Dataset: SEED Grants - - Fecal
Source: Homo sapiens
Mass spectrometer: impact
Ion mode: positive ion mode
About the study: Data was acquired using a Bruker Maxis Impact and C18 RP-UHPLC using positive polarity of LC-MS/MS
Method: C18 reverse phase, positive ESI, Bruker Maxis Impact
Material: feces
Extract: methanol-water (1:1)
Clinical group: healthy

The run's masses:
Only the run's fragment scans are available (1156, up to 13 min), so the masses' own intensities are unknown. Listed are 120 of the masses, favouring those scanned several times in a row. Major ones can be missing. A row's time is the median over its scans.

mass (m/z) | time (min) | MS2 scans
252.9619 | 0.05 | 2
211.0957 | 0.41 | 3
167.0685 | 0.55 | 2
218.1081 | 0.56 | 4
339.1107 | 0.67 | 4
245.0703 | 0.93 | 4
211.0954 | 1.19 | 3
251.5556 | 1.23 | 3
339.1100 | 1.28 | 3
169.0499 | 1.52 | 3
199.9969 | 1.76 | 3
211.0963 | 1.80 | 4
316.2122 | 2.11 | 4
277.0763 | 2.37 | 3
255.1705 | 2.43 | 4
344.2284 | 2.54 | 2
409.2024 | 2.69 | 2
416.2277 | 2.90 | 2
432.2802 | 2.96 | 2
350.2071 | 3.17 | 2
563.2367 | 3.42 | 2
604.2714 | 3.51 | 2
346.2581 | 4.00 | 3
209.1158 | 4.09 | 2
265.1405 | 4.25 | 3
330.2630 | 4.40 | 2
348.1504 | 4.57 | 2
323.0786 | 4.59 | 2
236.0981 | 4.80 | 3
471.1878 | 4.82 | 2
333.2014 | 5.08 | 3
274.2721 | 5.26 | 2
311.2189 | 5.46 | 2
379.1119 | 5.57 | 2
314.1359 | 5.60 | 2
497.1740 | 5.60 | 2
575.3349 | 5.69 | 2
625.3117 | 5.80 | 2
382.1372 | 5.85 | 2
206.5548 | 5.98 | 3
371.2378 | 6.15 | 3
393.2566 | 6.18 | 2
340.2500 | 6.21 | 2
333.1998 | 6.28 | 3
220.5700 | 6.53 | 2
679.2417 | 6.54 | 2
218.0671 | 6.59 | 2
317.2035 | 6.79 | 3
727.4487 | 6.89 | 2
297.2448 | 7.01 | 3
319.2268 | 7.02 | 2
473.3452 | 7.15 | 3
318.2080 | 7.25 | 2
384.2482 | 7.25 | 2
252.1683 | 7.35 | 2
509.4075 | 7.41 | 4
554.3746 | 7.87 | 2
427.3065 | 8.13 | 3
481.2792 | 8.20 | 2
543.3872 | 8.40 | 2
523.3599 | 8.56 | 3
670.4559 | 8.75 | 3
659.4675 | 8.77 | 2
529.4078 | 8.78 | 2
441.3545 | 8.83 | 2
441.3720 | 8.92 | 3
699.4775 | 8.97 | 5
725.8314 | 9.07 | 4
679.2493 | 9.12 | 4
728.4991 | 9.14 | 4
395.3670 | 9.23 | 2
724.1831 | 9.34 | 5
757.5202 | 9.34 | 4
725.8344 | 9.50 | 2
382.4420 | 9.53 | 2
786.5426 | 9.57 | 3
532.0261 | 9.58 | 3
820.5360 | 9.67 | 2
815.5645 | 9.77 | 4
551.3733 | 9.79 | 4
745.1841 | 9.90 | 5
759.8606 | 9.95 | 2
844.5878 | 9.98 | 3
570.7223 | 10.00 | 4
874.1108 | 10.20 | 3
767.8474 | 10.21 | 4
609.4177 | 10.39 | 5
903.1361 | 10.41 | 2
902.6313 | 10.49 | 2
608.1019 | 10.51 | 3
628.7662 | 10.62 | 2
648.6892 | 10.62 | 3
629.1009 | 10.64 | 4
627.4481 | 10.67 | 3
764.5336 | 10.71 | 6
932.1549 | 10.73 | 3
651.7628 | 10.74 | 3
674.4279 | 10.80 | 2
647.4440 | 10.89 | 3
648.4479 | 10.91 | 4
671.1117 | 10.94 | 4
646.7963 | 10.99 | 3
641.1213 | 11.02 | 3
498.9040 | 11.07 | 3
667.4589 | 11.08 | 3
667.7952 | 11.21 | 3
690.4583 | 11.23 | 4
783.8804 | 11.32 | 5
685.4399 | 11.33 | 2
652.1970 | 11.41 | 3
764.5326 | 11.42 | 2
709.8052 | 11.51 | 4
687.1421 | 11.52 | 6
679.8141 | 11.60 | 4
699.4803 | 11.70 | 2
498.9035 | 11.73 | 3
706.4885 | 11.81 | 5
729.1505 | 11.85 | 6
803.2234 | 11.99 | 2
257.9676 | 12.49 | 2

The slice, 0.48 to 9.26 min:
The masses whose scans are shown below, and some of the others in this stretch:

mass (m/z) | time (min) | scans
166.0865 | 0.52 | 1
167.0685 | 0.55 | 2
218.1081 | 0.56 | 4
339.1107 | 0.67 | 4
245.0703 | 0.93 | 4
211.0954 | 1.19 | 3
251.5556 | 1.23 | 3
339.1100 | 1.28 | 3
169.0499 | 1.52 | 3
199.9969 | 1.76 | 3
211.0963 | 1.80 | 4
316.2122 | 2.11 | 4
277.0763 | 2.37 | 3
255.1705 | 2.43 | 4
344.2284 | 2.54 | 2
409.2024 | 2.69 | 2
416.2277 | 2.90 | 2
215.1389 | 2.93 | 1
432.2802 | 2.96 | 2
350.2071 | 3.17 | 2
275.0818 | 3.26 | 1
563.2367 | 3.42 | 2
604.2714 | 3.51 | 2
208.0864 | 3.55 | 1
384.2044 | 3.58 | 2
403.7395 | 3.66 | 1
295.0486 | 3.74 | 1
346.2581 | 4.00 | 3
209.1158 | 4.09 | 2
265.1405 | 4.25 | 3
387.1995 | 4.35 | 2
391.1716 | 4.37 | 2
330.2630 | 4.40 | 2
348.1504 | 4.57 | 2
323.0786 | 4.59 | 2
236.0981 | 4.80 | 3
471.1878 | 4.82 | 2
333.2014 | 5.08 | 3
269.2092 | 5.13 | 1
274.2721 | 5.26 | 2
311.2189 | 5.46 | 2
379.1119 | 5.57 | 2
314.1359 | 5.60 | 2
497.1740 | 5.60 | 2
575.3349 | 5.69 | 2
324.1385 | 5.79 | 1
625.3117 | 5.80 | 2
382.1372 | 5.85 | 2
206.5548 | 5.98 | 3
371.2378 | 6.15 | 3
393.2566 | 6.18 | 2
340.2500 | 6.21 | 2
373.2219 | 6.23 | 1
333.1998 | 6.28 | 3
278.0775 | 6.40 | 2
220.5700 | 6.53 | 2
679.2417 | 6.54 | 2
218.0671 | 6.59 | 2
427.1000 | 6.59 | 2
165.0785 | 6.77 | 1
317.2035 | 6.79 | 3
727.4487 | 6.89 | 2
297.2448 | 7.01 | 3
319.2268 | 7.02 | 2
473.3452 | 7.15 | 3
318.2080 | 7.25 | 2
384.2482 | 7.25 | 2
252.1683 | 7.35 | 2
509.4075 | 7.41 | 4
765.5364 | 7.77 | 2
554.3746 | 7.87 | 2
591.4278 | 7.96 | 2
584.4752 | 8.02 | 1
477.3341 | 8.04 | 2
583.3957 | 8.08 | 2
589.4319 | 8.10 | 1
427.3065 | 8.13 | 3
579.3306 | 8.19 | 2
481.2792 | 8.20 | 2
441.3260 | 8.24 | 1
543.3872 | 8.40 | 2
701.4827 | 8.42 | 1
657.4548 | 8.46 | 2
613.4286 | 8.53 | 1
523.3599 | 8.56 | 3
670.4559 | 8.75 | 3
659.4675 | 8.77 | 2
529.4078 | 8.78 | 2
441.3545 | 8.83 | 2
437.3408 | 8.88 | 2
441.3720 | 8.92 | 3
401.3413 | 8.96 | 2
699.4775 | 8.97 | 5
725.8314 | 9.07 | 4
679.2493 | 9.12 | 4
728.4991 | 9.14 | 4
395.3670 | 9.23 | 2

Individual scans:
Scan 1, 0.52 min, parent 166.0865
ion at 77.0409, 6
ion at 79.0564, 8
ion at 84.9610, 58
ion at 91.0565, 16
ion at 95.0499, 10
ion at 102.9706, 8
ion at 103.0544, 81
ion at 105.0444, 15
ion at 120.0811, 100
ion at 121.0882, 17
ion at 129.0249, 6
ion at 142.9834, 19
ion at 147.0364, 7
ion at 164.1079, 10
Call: [M+H]+ of C9H11NO2, probably Phenylalanine, NC(Cc1ccccc1)C(=O)O. (p = 0.90). Class: Carboxylic acids and derivatives.
Fragment ions: 95.0499 C6H7O+ (C3H5NO lost); 103.0544 C8H7+ (CH5NO2 lost); 120.0811 C8H10N+ phenylalanine immonium
Chance of each structure for C9H11NO2 [M+H]+: Phenylalanine, NC(Cc1ccccc1)C(=O)O (0.90); none of these (0.10)

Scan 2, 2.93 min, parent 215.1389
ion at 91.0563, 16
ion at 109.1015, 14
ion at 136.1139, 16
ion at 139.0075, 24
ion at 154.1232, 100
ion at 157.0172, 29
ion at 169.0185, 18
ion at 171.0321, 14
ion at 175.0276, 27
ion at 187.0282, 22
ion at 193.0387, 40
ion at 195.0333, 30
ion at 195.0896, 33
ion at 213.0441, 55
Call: Ion formula C10H19N2O3+; adduct and structure open. A better scan would help confirm this. Much of the strong signal is not assigned to this ion.

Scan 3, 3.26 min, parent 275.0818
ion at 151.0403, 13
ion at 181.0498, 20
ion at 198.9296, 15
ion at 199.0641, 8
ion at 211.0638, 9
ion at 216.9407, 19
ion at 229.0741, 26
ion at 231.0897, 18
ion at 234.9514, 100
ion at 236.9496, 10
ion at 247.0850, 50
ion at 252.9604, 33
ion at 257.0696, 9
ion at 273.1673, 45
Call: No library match. No formula scored well. Neutral losses: CO to 247.0850, CO2 to 231.0897, CH2O2 to 229.0741.

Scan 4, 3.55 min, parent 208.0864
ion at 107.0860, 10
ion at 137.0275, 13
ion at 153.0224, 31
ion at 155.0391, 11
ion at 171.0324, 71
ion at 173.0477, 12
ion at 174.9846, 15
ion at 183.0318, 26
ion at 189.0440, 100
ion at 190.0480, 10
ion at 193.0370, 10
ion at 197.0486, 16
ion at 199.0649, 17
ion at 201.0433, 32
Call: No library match. No formula scored well. Neutral losses: H2O + NH3 to 173.0477.

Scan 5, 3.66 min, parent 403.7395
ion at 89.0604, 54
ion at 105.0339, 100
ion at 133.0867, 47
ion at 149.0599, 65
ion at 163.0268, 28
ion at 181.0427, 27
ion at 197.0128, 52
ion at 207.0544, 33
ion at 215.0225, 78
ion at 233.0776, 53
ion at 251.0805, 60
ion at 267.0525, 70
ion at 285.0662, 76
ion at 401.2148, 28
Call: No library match. No formula scored well. Fragments with one fitting formula: 89.0604 C4H9O2+. Often a marker: 89.0604 (polyethylene glycol unit); isomers are possible.

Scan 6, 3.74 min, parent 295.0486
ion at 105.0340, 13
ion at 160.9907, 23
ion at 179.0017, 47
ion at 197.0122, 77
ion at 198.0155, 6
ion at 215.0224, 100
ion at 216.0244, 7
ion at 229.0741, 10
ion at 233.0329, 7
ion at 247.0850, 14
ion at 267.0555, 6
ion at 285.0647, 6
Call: Reads as metal adduct ion. (p = 0.59)

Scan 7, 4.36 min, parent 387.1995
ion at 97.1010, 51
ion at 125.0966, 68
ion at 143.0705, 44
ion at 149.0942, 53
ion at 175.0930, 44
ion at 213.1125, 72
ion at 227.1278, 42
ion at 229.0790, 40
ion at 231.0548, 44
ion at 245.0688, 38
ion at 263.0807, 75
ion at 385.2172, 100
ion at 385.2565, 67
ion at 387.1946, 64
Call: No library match. No formula scored well. Fragments with one fitting formula: 97.1010 C7H13+.

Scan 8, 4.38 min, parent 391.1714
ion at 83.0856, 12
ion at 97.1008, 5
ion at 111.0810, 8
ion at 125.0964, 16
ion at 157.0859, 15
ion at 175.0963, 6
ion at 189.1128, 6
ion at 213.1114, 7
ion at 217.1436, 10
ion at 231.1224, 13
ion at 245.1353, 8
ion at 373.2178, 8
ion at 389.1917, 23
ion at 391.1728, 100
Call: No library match. No formula scored well. Fragments with one fitting formula: 97.1008 C7H13+, 83.0856 C6H11+.

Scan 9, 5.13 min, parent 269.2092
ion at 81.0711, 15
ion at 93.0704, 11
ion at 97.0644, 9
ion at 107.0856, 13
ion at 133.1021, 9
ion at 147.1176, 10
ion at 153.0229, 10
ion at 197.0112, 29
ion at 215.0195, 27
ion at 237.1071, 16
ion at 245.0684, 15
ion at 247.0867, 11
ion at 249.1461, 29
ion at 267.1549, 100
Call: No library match. No formula scored well. Fragments with one fitting formula: 81.0711 C6H9+.

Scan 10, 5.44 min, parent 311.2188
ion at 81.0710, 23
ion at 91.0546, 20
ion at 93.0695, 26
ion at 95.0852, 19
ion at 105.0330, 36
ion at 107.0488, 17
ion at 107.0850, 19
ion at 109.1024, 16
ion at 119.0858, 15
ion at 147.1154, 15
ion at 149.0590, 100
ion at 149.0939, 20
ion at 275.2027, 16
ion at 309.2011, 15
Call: Ion formula C18H31O4+; adduct and structure open. A better scan would help confirm this. (p = 0.90).
Fragment ions: 81.0710 C6H9+; 91.0546 C7H7+; 93.0695 C7H9+; 95.0852 C7H11+; 105.0330 C7H5O+; 107.0488 C7H7O+; 107.0850 C8H11+; 109.1024 C8H13+; 119.0858 C9H11+ (C9H20O4 lost); 147.1154 C11H15+ (C7H16O4 lost); 149.0590 C9H9O2+; 275.2027 C18H27O2+ (2 H2O lost)

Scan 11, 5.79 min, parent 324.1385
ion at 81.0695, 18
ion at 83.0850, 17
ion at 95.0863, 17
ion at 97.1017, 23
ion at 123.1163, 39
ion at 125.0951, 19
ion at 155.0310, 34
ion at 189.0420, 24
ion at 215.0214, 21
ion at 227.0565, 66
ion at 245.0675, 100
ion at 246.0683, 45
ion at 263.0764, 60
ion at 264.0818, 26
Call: Tentative composition C14H23NNaO6+. A better scan would help confirm this. (p = 0.67).
Fragment ions: 83.0850 C6H11+; 95.0863 C7H11+; 97.1017 C7H13+; 155.0310 C5H8NaO4+ (C9H15NO2 lost); 189.0420 C7H9O6+ (C7H14NNa lost); 227.0565 C10H11O6+

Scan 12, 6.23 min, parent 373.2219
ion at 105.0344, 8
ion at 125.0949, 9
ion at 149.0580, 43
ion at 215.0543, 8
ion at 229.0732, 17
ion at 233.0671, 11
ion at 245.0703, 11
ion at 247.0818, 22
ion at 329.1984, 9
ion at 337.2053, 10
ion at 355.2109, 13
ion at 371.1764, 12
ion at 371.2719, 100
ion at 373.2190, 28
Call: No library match. No formula scored well. Neutral losses: H2O to 355.2109.

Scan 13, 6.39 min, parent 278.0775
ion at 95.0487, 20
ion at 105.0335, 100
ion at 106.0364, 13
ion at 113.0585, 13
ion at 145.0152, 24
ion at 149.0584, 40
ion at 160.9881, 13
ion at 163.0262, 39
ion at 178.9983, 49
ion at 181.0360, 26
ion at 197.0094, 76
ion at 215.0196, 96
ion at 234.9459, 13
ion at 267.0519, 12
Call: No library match. Ranked ion formulas (unconfirmed): C12H12N3O5+ 0.41.

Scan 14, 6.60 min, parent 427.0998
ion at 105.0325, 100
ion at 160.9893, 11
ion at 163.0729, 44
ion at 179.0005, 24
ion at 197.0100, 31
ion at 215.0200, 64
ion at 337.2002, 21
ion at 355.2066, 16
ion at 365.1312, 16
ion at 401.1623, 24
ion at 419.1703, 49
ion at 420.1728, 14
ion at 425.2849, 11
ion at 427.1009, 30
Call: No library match. No formula scored well.

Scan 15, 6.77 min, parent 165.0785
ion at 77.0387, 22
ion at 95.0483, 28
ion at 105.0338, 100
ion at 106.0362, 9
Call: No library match. Ranked ion formulas (unconfirmed): C7H9N4O+ 0.30.

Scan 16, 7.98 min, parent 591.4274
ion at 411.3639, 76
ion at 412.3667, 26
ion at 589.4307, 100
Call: Tentative composition C35H59O7+. (p = 0.72). Class: Steroids and steroid derivatives.
Fragment ions: 411.3639 C29H47O+ (C6H12O6 lost)
Chance of each structure for C35H58O7 [M+H]+: CCC(CCC(C)C1CCC2C3C(=O)C=C4CC(OC5OC(CO)C(O)C(O)C5O)CCC4(C)C3CCC12C)C(C)C (0.29); none of these (0.71)

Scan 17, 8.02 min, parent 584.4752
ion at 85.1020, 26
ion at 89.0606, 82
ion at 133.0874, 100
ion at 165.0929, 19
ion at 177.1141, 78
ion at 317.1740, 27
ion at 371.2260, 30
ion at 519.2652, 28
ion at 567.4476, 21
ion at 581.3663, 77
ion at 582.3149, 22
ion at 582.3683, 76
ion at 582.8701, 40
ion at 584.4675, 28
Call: [M+NH4]+ of C30H62O9; probably CCCCCCCCCCCCCCOCCOCCOCCOCCOCCOCCOCCOCCO or a near isomer. (p = 0.70).
Fragment ions: 85.1020 C6H13+; 89.0606 C4H9O2+; 133.0874 C6H13O3+; 165.0929 C10H13O2+; 177.1141 C8H17O4+; 371.2260 C16H35O9+; 567.4476 C30H63O9+ (NH3 lost); 584.4675 C30H66NO9+ (precursor)

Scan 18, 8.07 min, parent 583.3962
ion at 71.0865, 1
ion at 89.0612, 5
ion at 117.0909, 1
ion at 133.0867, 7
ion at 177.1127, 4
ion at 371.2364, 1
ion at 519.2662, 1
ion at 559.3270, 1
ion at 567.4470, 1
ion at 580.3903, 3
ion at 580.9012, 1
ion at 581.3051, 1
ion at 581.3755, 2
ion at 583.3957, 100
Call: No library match. No formula scored well. Fragments with one fitting formula: 89.0612 C4H9O2+, 71.0865 C5H11+. Often a marker: 89.0612 (polyethylene glycol unit); isomers are possible.

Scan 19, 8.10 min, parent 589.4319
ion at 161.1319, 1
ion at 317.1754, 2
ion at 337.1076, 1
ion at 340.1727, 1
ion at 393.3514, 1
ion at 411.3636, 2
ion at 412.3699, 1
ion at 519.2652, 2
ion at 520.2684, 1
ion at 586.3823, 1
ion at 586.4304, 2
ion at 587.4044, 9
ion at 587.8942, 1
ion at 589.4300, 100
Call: Appears at about the same time as scan 17, and together they fit one molecule, C30H62O9, as [M+NH4]+ there and [M+Na]+ here. So this ion is probably C30H62NaO9+.

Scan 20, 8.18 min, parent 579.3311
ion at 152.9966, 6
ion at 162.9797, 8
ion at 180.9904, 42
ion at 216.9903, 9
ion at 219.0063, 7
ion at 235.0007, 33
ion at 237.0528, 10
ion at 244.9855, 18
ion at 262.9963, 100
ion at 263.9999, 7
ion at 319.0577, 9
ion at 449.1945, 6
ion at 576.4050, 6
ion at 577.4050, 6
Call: Tentative composition C28H52O10P+. This ion alone may not settle the call. (p = 0.81).
Fragment ions: 152.9966 C3H6O5P+; 162.9797 C4H4O5P+; 180.9904 C4H6O6P+; 216.9903 C7H6O6P+; 244.9855 C8H6O7P+; 449.1945 C20H34O9P+ (C8H18O lost)

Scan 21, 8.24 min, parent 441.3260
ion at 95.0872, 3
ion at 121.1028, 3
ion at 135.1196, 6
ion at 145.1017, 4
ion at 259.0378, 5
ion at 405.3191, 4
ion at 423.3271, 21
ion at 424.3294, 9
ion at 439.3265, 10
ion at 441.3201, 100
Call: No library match. No formula scored well. Fragments with one fitting formula: 121.1028 C9H13+, 95.0872 C7H11+.

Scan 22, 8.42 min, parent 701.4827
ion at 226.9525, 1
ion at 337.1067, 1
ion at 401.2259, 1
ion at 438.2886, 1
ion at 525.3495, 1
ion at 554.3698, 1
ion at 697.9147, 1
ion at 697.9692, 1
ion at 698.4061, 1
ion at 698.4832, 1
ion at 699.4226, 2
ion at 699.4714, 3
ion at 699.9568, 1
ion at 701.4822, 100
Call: Tentative composition C36H70NaO11+. This ion alone may not settle the call.

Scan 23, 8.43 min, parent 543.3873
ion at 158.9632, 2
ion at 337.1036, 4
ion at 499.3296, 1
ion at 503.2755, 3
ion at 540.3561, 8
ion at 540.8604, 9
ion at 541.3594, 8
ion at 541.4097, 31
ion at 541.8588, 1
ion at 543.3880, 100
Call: Tentative composition C28H56NaO8+. This ion alone may not settle the call.

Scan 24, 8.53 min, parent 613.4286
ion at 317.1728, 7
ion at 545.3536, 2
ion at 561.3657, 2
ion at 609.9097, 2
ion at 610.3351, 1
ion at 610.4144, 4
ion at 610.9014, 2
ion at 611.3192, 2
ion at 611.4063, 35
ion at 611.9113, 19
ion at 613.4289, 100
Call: Tentative composition C32H62NaO9+. This ion alone may not settle the call.

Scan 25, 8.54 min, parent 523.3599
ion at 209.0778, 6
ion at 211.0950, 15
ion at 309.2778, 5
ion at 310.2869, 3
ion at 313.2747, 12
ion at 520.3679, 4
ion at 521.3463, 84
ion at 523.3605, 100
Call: Tentative composition C28H52NaO7+.

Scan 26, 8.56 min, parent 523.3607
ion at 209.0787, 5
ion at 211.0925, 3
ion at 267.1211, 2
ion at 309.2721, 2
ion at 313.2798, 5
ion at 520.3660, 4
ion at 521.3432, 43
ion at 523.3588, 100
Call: Tentative composition C28H52NaO7+.

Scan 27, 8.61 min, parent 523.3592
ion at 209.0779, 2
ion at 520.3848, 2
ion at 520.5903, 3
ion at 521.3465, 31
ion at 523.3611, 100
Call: Tentative composition C28H52NaO7+. A better scan would help confirm this.

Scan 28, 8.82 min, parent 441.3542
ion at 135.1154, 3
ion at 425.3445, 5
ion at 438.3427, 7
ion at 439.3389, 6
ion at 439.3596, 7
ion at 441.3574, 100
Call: Tentative composition C25H49N2O2S+. This ion alone may not settle the call.

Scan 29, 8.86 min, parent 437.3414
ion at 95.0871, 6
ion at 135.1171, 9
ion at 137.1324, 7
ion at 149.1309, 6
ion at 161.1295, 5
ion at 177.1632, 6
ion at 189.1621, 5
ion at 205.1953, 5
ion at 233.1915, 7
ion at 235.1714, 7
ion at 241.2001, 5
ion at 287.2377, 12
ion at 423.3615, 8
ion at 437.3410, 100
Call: Tentative composition C30H45O2+. (p = 0.80).
Fragment ions: 95.0871 C7H11+; 135.1171 C10H15+; 137.1324 C10H17+; 149.1309 C11H17+; 177.1632 C13H21+; 189.1621 C14H21+; 205.1953 C15H25+; 233.1915 C16H25O+; 235.1714 C15H23O2+; 287.2377 C20H31O+ (C10H14O lost); 437.3410 C30H45O2+ (precursor)

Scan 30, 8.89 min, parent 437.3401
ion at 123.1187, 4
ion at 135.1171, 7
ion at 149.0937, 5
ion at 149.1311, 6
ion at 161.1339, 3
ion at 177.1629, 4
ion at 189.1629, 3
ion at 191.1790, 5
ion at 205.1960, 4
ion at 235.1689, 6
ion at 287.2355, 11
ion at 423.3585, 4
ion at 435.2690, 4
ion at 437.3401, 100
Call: Tentative composition C30H45O2+. A better scan would help confirm this. (p = 0.79).
Fragment ions: 123.1187 C9H15+; 135.1171 C10H15+; 149.1311 C11H17+; 161.1339 C12H17+; 177.1629 C13H21+; 189.1629 C14H21+; 191.1790 C14H23+; 205.1960 C15H25+; 235.1689 C15H23O2+; 287.2355 C20H31O+ (C10H14O lost); 437.3401 C30H45O2+ (precursor)

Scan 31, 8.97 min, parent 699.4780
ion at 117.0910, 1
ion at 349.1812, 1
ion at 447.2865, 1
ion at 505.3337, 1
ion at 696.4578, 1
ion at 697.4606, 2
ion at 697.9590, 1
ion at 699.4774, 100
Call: Tentative composition C38H69NO8P+. The selected precursor is its M+1 isotope peak. (p = 0.54)

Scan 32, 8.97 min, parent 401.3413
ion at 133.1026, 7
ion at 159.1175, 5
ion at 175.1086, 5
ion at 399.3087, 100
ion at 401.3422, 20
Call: Tentative composition C27H45O2+. A better scan would help confirm this. Much of the strong signal is not assigned to this ion.

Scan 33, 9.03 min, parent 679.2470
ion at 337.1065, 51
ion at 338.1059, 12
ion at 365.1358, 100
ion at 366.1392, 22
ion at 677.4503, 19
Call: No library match. Ranked ion formulas (unconfirmed): C29H43O18+ 0.33.

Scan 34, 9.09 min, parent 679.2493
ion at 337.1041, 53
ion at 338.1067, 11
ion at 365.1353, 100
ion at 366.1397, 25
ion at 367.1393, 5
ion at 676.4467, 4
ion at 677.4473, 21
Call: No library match. Ranked ion formulas (unconfirmed): C29H43O18+ 0.15.

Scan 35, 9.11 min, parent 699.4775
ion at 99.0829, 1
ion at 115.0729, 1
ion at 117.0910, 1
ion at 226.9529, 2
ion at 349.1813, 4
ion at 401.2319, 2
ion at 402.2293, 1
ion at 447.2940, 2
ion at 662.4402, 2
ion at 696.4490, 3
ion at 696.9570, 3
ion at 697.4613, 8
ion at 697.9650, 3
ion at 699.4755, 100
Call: Tentative composition C38H69NO8P+. The selected precursor is its M+1 isotope peak.

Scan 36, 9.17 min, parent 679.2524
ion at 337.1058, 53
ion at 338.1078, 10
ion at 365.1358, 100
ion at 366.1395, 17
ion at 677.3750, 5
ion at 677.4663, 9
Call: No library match. Ranked ion formulas (unconfirmed): C40H39O10+ 0.17.

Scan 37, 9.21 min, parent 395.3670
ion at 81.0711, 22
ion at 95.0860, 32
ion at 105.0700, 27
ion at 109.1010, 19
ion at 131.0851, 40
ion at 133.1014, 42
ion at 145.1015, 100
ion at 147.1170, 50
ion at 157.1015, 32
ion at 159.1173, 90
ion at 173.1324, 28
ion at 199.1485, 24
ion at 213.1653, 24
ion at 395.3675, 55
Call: Ion C29H47+, likely [M+H-2H2O]+ of C29H50O2; structure open. (p = 0.89). Class: Steroids and steroid derivatives.
Fragment ions: 81.0711 C6H9+; 95.0860 C7H11+; 105.0700 C8H9+; 109.1010 C8H13+; 131.0851 C10H11+; 133.1014 C10H13+; 145.1015 C11H13+; 147.1170 C11H15+; 157.1015 C12H13+; 159.1173 C12H15+; 173.1324 C13H17+; 199.1485 C15H19+ (C14H28 lost); 213.1653 C16H21+ (C13H26 lost); 395.3675 C29H47+ (precursor)

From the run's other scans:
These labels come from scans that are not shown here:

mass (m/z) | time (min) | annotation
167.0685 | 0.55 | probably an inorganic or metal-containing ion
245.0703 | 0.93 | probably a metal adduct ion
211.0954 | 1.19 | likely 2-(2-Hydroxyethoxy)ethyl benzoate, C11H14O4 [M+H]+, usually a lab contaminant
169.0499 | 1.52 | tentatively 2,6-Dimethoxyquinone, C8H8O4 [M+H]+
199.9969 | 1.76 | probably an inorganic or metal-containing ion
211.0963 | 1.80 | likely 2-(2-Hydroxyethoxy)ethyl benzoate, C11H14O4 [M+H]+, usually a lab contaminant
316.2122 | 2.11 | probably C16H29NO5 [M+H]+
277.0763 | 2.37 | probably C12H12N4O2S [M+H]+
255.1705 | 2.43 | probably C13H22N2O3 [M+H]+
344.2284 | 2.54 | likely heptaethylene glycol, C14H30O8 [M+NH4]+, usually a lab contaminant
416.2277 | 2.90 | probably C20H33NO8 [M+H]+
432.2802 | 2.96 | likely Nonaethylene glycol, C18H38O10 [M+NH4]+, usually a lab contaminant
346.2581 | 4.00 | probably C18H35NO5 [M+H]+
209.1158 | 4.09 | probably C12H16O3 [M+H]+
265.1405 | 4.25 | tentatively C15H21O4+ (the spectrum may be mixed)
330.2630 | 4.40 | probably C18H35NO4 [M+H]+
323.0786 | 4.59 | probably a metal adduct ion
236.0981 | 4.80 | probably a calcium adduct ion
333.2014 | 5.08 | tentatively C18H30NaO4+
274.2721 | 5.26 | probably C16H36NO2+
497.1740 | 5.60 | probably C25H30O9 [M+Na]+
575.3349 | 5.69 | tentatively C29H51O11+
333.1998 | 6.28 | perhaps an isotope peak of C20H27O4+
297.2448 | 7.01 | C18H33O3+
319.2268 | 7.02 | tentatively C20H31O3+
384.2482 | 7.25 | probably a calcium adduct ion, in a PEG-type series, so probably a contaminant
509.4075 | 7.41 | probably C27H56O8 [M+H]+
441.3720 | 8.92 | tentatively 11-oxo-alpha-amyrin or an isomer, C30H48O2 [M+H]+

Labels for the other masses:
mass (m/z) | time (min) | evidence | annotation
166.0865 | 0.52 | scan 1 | likely Phenylalanine, C9H11NO2 [M+H]+
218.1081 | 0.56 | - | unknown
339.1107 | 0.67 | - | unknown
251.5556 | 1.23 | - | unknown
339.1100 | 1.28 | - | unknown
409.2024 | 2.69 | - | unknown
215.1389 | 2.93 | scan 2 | probably C10H19N2O3+ (the spectrum may be mixed)
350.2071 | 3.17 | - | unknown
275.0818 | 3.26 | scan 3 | unknown
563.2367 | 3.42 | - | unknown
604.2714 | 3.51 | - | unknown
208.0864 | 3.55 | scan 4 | unknown
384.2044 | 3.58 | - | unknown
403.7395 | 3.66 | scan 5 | unknown
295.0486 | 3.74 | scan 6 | probably a metal adduct ion
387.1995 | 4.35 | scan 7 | unknown
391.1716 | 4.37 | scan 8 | unknown
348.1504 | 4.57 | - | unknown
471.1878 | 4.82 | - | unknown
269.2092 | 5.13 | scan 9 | unknown
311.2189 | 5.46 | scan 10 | probably C18H31O4+
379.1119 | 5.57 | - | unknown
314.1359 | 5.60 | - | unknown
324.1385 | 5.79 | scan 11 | tentatively C14H23NNaO6+
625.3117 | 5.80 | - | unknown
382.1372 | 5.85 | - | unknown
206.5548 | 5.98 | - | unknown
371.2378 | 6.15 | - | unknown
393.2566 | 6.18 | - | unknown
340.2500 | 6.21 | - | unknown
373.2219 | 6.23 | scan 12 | unknown
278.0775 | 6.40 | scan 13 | unknown
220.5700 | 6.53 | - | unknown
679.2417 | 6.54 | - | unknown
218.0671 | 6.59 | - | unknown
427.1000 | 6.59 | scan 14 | unknown
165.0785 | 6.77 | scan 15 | unknown
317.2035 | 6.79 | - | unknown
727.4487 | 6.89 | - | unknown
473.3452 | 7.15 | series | likely a PEG-type polymer or detergent, in a series 44.026 Da apart in neutral mass
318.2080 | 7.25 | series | likely a PEG-type polymer or detergent, in a series 44.026 Da apart in neutral mass
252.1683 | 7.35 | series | likely a PEG-type polymer or detergent, in a series 44.026 Da apart in neutral mass
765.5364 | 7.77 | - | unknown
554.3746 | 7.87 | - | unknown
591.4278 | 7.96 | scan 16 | tentatively C35H59O7+
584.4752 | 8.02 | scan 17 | likely CCCCCCCCCCCCCCOCCOCCOCCOCCOCCOCCOCCOCCO or an isomer, C30H62O9 [M+NH4]+, usually a lab contaminant
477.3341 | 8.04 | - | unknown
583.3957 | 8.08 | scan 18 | unknown
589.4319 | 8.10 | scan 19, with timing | probably [M+Na]+ of the molecule that gives 584.4752 (likely CCCCCCCCCCCCCCOCCOCCOCCOCCOCCOCCOCCOCCO or an isomer), usually a lab contaminant
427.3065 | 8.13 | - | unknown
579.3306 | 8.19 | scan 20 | tentatively C28H52O10P+
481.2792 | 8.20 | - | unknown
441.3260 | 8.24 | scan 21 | unknown
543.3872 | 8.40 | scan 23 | tentatively C28H56NaO8+, in a PEG-type series, so probably a contaminant
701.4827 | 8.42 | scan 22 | tentatively C36H70NaO11+, in a PEG-type series, so probably a contaminant
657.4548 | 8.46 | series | likely a PEG-type polymer or detergent, in a series 44.026 Da apart in neutral mass
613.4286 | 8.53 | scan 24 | tentatively C32H62NaO9+, in a PEG-type series, so probably a contaminant
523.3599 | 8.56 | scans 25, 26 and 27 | tentatively C28H52NaO7+
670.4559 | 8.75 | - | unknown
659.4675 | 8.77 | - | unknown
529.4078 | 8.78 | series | likely a PEG-type polymer or detergent, in a series 44.026 Da apart in neutral mass
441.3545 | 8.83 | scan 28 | tentatively C25H49N2O2S+
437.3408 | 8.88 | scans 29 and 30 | tentatively C30H45O2+
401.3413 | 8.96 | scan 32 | tentatively C27H45O2+ (the spectrum may be mixed)
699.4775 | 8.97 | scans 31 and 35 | perhaps an isotope peak of C38H69NO8P+
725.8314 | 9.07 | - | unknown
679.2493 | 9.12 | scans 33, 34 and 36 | unknown
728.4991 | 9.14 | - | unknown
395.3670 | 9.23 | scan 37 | probably C29H50O2 [M+H-2H2O]+

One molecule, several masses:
- At 8.02 min, 2 masses probably come from one molecule, likely CCCCCCCCCCCCCCOCCOCCOCCOCCOCCOCCOCCOCCO or an isomer (C30H62O9), usually a lab contaminant: 584.4752 [M+NH4]+ and 589.4319 [M+Na]+.